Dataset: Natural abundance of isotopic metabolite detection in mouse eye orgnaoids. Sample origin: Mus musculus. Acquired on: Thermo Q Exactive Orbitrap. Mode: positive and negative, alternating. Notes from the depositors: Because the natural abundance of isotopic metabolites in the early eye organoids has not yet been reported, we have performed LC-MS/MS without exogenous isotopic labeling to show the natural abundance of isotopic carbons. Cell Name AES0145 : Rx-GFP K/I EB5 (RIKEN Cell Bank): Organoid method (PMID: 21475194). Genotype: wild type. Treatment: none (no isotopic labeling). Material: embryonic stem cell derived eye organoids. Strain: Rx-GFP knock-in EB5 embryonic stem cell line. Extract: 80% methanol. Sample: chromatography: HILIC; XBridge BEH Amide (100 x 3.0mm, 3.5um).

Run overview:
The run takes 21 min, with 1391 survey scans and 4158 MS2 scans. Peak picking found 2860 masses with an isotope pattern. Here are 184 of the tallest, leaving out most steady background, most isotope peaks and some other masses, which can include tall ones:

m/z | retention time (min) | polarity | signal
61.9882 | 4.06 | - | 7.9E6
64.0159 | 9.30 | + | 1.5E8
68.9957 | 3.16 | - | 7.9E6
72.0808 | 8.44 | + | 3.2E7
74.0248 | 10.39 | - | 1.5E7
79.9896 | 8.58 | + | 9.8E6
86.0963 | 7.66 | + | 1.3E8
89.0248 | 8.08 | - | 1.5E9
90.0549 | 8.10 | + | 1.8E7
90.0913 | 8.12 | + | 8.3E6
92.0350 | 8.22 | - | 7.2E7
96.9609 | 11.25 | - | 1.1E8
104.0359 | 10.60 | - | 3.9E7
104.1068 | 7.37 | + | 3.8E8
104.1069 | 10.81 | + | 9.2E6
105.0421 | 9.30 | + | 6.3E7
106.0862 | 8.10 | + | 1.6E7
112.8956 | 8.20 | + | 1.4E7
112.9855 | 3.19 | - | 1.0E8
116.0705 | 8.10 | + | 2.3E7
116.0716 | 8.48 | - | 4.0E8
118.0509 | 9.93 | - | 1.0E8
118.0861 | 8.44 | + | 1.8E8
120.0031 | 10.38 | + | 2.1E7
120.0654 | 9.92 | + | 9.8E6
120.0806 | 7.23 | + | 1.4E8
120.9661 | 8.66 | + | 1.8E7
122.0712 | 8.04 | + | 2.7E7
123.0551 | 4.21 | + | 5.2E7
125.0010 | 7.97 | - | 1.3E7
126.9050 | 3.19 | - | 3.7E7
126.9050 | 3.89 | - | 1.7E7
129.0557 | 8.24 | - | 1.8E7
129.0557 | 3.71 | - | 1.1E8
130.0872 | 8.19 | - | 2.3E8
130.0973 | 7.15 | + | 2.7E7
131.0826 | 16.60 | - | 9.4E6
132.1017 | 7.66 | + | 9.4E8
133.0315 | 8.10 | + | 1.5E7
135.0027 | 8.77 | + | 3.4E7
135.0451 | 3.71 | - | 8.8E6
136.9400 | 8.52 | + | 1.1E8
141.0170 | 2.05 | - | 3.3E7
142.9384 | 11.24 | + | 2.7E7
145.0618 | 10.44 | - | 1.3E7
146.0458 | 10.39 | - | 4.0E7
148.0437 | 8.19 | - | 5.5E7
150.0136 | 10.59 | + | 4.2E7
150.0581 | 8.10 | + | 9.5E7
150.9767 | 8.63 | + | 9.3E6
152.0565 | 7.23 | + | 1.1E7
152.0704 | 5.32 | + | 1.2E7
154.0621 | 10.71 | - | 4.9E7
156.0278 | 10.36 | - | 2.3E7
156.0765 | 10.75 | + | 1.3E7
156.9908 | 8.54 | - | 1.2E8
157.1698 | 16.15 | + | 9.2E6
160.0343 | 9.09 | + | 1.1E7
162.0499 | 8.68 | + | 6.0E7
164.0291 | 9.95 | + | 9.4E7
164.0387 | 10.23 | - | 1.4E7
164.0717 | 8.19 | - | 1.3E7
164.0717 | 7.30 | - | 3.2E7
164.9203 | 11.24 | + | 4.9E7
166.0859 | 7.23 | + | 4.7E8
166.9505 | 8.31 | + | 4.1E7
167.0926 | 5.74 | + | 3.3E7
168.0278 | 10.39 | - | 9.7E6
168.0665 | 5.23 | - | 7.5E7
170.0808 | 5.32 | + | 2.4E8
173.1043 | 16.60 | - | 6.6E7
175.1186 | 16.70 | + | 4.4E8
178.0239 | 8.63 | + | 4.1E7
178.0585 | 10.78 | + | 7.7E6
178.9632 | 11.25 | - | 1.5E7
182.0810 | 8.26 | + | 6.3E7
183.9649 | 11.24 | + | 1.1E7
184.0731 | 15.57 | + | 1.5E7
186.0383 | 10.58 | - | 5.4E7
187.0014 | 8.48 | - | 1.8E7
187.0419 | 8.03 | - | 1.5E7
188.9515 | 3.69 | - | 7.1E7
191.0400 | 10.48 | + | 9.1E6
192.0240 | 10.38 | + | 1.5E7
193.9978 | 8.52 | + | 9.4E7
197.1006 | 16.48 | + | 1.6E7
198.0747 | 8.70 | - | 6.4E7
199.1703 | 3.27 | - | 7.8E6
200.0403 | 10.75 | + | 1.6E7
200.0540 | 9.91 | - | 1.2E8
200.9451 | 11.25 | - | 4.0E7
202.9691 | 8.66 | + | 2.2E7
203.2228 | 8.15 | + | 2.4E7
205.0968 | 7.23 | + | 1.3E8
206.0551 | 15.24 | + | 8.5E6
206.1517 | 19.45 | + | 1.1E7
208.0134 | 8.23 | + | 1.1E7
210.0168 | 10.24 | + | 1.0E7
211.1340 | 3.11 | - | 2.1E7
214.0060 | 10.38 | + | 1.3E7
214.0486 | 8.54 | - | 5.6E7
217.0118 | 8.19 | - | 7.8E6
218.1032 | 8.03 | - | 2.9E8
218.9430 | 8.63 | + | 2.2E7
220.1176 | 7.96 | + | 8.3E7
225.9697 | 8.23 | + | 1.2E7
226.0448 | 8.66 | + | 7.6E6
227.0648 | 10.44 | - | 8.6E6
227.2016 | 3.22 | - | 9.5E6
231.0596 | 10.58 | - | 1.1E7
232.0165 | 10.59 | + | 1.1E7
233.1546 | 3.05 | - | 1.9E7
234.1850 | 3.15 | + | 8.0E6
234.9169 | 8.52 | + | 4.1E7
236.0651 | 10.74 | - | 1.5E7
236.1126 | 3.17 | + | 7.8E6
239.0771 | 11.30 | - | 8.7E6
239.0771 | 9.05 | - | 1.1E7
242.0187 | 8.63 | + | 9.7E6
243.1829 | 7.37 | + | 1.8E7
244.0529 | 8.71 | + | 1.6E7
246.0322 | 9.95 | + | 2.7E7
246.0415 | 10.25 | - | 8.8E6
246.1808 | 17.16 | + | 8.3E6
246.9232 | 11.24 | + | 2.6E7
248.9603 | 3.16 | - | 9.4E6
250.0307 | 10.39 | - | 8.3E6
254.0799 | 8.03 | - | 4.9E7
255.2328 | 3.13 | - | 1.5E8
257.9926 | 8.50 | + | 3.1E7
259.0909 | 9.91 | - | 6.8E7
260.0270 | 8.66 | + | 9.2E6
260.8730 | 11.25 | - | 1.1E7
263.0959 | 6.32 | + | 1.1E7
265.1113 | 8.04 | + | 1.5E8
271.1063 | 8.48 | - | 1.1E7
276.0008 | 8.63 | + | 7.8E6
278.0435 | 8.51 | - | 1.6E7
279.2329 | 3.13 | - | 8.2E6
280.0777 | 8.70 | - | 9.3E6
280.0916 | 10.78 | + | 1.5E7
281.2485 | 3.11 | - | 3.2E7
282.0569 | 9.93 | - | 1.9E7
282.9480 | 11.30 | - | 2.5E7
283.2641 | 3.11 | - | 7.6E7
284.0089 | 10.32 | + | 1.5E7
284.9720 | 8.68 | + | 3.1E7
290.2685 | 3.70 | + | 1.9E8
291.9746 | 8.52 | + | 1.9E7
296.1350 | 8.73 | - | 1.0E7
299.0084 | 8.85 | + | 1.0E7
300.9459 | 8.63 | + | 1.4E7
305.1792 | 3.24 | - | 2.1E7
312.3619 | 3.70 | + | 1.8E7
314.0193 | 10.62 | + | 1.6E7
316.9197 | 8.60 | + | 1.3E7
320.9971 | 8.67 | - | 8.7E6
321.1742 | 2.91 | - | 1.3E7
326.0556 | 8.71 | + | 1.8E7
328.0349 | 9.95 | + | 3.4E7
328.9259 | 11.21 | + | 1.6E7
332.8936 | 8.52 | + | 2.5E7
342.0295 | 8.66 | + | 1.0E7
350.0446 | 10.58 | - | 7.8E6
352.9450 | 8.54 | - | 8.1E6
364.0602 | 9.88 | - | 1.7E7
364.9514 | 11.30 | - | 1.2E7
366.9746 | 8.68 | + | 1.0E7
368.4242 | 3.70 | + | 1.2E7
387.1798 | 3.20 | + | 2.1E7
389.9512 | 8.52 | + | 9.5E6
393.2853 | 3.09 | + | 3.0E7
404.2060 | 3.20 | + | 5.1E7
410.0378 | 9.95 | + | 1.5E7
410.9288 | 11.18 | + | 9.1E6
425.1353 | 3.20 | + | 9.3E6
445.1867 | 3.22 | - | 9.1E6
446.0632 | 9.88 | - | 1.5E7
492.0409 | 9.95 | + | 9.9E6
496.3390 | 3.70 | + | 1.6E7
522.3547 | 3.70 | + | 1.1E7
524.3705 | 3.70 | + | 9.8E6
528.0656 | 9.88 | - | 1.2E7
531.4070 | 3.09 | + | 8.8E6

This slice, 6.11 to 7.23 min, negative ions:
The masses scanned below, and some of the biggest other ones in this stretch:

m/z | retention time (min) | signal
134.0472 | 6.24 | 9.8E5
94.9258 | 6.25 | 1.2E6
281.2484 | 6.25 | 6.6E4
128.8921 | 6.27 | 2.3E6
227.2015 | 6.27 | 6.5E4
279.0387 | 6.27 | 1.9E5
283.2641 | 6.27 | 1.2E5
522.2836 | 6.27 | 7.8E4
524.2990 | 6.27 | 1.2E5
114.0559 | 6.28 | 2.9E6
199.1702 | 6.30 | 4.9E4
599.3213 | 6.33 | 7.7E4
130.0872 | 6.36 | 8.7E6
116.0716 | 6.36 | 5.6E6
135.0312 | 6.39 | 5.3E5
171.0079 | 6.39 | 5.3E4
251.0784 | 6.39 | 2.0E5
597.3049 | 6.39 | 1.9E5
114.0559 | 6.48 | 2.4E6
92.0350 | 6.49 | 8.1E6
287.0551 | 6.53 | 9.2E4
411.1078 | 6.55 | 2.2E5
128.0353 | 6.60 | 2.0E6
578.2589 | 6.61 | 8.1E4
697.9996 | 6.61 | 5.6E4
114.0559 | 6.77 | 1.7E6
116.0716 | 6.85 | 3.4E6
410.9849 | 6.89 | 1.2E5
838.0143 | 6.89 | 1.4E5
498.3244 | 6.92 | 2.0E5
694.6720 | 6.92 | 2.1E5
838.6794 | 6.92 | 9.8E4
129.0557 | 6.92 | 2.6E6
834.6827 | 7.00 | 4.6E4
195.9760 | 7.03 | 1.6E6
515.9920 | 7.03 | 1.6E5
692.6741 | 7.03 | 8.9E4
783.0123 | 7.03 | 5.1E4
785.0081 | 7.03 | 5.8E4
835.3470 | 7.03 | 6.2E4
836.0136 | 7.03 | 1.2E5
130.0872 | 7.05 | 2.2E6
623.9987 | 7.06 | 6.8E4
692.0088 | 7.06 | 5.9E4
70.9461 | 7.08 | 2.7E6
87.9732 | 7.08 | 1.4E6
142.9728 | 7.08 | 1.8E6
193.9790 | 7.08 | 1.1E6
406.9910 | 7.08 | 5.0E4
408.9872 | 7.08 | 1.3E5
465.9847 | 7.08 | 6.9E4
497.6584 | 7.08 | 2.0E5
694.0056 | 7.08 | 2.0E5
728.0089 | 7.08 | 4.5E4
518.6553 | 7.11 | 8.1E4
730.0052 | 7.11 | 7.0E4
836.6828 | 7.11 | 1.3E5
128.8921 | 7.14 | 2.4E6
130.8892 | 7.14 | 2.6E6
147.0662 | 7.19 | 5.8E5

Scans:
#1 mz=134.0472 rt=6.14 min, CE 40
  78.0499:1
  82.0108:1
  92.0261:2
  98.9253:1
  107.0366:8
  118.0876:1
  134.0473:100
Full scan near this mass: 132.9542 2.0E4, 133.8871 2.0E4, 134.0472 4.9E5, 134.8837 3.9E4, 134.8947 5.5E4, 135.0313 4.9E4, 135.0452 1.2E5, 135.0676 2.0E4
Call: Ion formula C5H4N5-; adduct and structure open. (p = 1.00).
Peak assignments:
  134.0473 = precursor
  107.0366 = C4H3N4-
  92.0261 = C4H2N3-

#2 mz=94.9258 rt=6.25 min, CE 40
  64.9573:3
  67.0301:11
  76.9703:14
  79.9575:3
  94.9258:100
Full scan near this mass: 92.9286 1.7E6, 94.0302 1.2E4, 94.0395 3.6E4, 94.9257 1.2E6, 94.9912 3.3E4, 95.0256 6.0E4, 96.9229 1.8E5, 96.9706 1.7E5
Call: Reads as inorganic or metal-containing ion. (p = 0.80)

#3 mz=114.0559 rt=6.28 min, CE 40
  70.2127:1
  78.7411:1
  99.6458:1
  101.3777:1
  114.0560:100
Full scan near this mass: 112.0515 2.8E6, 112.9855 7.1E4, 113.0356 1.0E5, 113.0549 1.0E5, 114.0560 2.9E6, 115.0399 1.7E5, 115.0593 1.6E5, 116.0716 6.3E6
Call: Ion formula C5H8NO2-; adduct and structure open. A better scan would help confirm this.

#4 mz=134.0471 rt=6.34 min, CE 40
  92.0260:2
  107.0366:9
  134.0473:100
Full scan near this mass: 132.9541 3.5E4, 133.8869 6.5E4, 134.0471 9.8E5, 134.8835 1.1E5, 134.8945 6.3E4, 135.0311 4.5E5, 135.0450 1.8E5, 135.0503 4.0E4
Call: Ion formula C5H4N5-; adduct and structure open. (p = 1.00).
Peak assignments:
  134.0473 = precursor
  107.0366 = C4H3N4-
  92.0260 = C4H2N3-

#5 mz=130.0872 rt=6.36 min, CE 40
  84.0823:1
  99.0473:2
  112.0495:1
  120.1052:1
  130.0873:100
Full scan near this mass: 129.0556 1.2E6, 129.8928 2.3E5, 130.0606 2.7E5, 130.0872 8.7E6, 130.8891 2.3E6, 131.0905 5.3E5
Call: Ion formula C6H12NO2-; adduct and structure open.

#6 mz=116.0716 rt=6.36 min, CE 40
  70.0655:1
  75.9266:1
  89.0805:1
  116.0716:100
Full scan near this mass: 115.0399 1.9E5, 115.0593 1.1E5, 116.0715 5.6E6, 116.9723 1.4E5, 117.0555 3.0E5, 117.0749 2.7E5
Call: Ion formula C5H10NO2-; adduct and structure open.

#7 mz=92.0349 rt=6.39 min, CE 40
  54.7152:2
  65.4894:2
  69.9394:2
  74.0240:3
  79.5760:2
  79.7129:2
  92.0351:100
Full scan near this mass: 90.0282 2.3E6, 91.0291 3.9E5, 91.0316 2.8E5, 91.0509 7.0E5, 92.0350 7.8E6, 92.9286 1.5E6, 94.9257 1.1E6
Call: Ion formula probably C2H6NO3-. A better scan would help confirm this.

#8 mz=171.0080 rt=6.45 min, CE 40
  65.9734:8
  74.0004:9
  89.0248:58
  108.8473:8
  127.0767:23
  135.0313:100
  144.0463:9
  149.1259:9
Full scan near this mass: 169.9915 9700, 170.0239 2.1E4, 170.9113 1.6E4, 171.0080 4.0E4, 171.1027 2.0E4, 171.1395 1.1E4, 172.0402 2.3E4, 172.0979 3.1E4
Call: Ion formula probably C5H4ClN4O-. (p = 0.75) The spectrum may be mixed.
Peak assignments:
  135.0313 = C5H3N4O-

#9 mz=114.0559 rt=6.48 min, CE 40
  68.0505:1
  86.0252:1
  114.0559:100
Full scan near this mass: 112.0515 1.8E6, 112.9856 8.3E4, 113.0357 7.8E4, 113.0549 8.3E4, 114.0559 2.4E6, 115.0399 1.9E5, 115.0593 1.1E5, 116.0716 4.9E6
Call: Ion formula C5H8NO2-; adduct and structure open. (p = 1.00).
Peak assignments:
  114.0559 = precursor
  86.0252 = C3H4NO2-
  68.0505 = C4H6N-

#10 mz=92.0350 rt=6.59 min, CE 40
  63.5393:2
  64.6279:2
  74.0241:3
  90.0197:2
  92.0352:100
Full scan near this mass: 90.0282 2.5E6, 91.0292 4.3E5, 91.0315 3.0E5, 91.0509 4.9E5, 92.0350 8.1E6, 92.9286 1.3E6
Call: Ion formula probably C2H6NO3-.

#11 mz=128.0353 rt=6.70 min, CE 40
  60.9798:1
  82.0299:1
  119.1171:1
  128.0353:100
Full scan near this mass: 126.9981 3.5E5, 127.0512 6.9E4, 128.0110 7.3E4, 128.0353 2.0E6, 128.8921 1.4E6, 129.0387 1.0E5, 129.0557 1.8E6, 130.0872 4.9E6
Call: Ion formula C5H6NO3-; adduct and structure open.

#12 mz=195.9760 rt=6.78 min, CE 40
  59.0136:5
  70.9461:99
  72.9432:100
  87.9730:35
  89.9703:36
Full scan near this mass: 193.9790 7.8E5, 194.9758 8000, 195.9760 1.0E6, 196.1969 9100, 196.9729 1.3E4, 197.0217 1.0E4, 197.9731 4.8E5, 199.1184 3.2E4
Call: Reads as inorganic or metal-containing ion. (p = 0.80)

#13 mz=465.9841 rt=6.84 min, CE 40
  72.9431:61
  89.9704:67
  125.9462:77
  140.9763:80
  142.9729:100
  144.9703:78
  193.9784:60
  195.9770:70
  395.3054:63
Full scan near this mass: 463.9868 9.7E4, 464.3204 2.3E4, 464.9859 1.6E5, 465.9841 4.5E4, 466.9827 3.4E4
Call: Reads as inorganic or metal-containing ion. (p = 0.65)

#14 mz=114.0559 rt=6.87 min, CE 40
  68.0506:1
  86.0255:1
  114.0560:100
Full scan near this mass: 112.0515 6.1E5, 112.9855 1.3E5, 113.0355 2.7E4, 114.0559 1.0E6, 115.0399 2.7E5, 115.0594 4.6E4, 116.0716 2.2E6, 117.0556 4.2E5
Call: Ion formula C5H8NO2-; adduct and structure open. (p = 1.00). Class: Carboxylic acids and derivatives.
Peak assignments:
  114.0560 = precursor
  86.0255 = C3H4NO2-
  68.0506 = C4H6N-

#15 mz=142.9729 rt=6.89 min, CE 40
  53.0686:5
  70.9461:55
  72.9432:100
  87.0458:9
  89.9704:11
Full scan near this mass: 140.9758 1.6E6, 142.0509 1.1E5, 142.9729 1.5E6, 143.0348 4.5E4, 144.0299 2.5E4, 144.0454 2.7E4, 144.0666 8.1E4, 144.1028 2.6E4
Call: Reads as inorganic or metal-containing ion. (p = 0.80)

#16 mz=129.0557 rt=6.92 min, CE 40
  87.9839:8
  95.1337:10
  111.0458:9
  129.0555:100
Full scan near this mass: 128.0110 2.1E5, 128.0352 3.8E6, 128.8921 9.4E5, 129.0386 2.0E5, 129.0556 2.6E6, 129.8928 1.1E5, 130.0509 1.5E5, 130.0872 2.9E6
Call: Ion formula C6H9O3-; adduct and structure open.

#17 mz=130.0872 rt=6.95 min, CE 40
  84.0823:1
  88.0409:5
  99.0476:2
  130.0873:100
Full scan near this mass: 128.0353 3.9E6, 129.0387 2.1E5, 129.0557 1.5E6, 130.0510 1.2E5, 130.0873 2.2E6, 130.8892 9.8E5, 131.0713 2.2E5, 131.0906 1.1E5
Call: Ion formula C6H12NO2-; adduct and structure open. (p = 1.00).
Peak assignments:
  130.0873 = precursor
  88.0409 = C3H6NO2-
  84.0823 = C5H10N-

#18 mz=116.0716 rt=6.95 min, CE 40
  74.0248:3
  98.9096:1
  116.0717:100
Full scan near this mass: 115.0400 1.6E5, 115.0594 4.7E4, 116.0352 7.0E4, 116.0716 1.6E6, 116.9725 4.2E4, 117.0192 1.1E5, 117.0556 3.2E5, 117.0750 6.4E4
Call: Ion formula C5H10NO2-; adduct and structure open. A better scan would help confirm this. (p = 0.98).
Peak assignments:
  116.0717 = precursor
  74.0248 = C2H4NO2-

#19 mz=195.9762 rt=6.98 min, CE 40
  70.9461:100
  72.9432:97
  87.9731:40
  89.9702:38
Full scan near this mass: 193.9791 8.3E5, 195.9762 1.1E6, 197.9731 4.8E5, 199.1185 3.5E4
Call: Reads as inorganic or metal-containing ion. (p = 0.80)

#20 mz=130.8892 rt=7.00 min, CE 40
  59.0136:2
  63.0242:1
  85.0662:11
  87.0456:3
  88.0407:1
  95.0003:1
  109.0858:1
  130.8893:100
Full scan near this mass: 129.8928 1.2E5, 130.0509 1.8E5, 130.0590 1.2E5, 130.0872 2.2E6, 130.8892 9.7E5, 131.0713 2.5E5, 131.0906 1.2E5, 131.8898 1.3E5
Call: No confident match or formula.

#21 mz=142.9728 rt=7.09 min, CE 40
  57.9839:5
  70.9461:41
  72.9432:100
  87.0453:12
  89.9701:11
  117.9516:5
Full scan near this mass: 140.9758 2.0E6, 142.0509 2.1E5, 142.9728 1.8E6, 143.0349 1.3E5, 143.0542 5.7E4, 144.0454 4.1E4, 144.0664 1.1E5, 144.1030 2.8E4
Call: Reads as inorganic or metal-containing ion. (p = 0.80)

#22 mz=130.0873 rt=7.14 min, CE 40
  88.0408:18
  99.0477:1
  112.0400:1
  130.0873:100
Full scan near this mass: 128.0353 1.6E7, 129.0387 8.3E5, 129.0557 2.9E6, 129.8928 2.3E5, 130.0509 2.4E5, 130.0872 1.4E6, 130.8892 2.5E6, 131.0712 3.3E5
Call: Ion formula C6H12NO2-; adduct and structure open. (p = 0.99).
Peak assignments:
  130.0873 = precursor
  88.0408 = C3H6NO2-

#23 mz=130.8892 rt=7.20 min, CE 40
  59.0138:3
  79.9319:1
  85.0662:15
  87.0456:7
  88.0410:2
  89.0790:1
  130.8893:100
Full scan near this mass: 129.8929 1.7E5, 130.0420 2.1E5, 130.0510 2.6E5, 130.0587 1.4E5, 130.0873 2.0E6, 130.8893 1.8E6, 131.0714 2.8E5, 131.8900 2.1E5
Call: No confident match or formula.

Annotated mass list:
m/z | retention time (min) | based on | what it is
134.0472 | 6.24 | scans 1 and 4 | C5H4N5-
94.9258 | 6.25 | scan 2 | probably an inorganic or metal-containing ion
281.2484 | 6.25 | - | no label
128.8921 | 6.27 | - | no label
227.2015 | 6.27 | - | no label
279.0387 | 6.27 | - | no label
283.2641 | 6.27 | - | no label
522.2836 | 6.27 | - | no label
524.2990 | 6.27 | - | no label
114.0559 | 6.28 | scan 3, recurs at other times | probably C5H8NO2- (perhaps background, or a peak's tail)
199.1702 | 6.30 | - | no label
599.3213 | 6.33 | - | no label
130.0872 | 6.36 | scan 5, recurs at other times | probably C6H12NO2- (perhaps background, or a peak's tail)
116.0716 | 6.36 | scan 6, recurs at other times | probably C5H10NO2- (perhaps background, or a peak's tail)
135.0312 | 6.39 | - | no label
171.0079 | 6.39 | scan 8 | tentatively C5H4ClN4O- (the spectrum may be mixed)
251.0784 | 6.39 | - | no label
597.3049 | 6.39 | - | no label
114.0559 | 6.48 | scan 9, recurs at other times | C5H8NO2- (perhaps background, or a peak's tail)
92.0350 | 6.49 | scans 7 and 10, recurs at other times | tentatively C2H6NO3- (perhaps background, or a peak's tail)
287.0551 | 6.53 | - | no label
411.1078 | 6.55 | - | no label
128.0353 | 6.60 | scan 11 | probably C5H6NO3-
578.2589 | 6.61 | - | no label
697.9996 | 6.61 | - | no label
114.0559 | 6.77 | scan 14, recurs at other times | C5H8NO2- (perhaps background, or a peak's tail)
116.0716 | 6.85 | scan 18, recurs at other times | probably C5H10NO2- (perhaps background, or a peak's tail)
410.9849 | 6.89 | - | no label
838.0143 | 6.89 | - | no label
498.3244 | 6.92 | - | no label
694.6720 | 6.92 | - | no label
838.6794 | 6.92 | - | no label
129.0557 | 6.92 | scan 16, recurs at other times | probably C6H9O3- (perhaps background, or a peak's tail)
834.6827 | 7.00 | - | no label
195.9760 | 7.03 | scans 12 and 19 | probably an inorganic or metal-containing ion
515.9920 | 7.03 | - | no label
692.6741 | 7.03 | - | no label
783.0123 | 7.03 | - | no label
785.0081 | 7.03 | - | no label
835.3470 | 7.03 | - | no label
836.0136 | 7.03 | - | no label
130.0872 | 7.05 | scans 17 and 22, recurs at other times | C6H12NO2- (perhaps background, or a peak's tail)
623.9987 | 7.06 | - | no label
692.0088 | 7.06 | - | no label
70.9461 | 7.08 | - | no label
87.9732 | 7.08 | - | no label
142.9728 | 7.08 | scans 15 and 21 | probably an inorganic or metal-containing ion
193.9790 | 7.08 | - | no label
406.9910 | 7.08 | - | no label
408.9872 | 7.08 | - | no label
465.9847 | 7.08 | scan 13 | probably an inorganic or metal-containing ion
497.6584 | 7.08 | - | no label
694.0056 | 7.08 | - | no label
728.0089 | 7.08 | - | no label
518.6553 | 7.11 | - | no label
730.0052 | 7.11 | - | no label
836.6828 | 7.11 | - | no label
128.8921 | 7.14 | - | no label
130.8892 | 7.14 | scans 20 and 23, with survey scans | probably an isotope peak of 128.8921
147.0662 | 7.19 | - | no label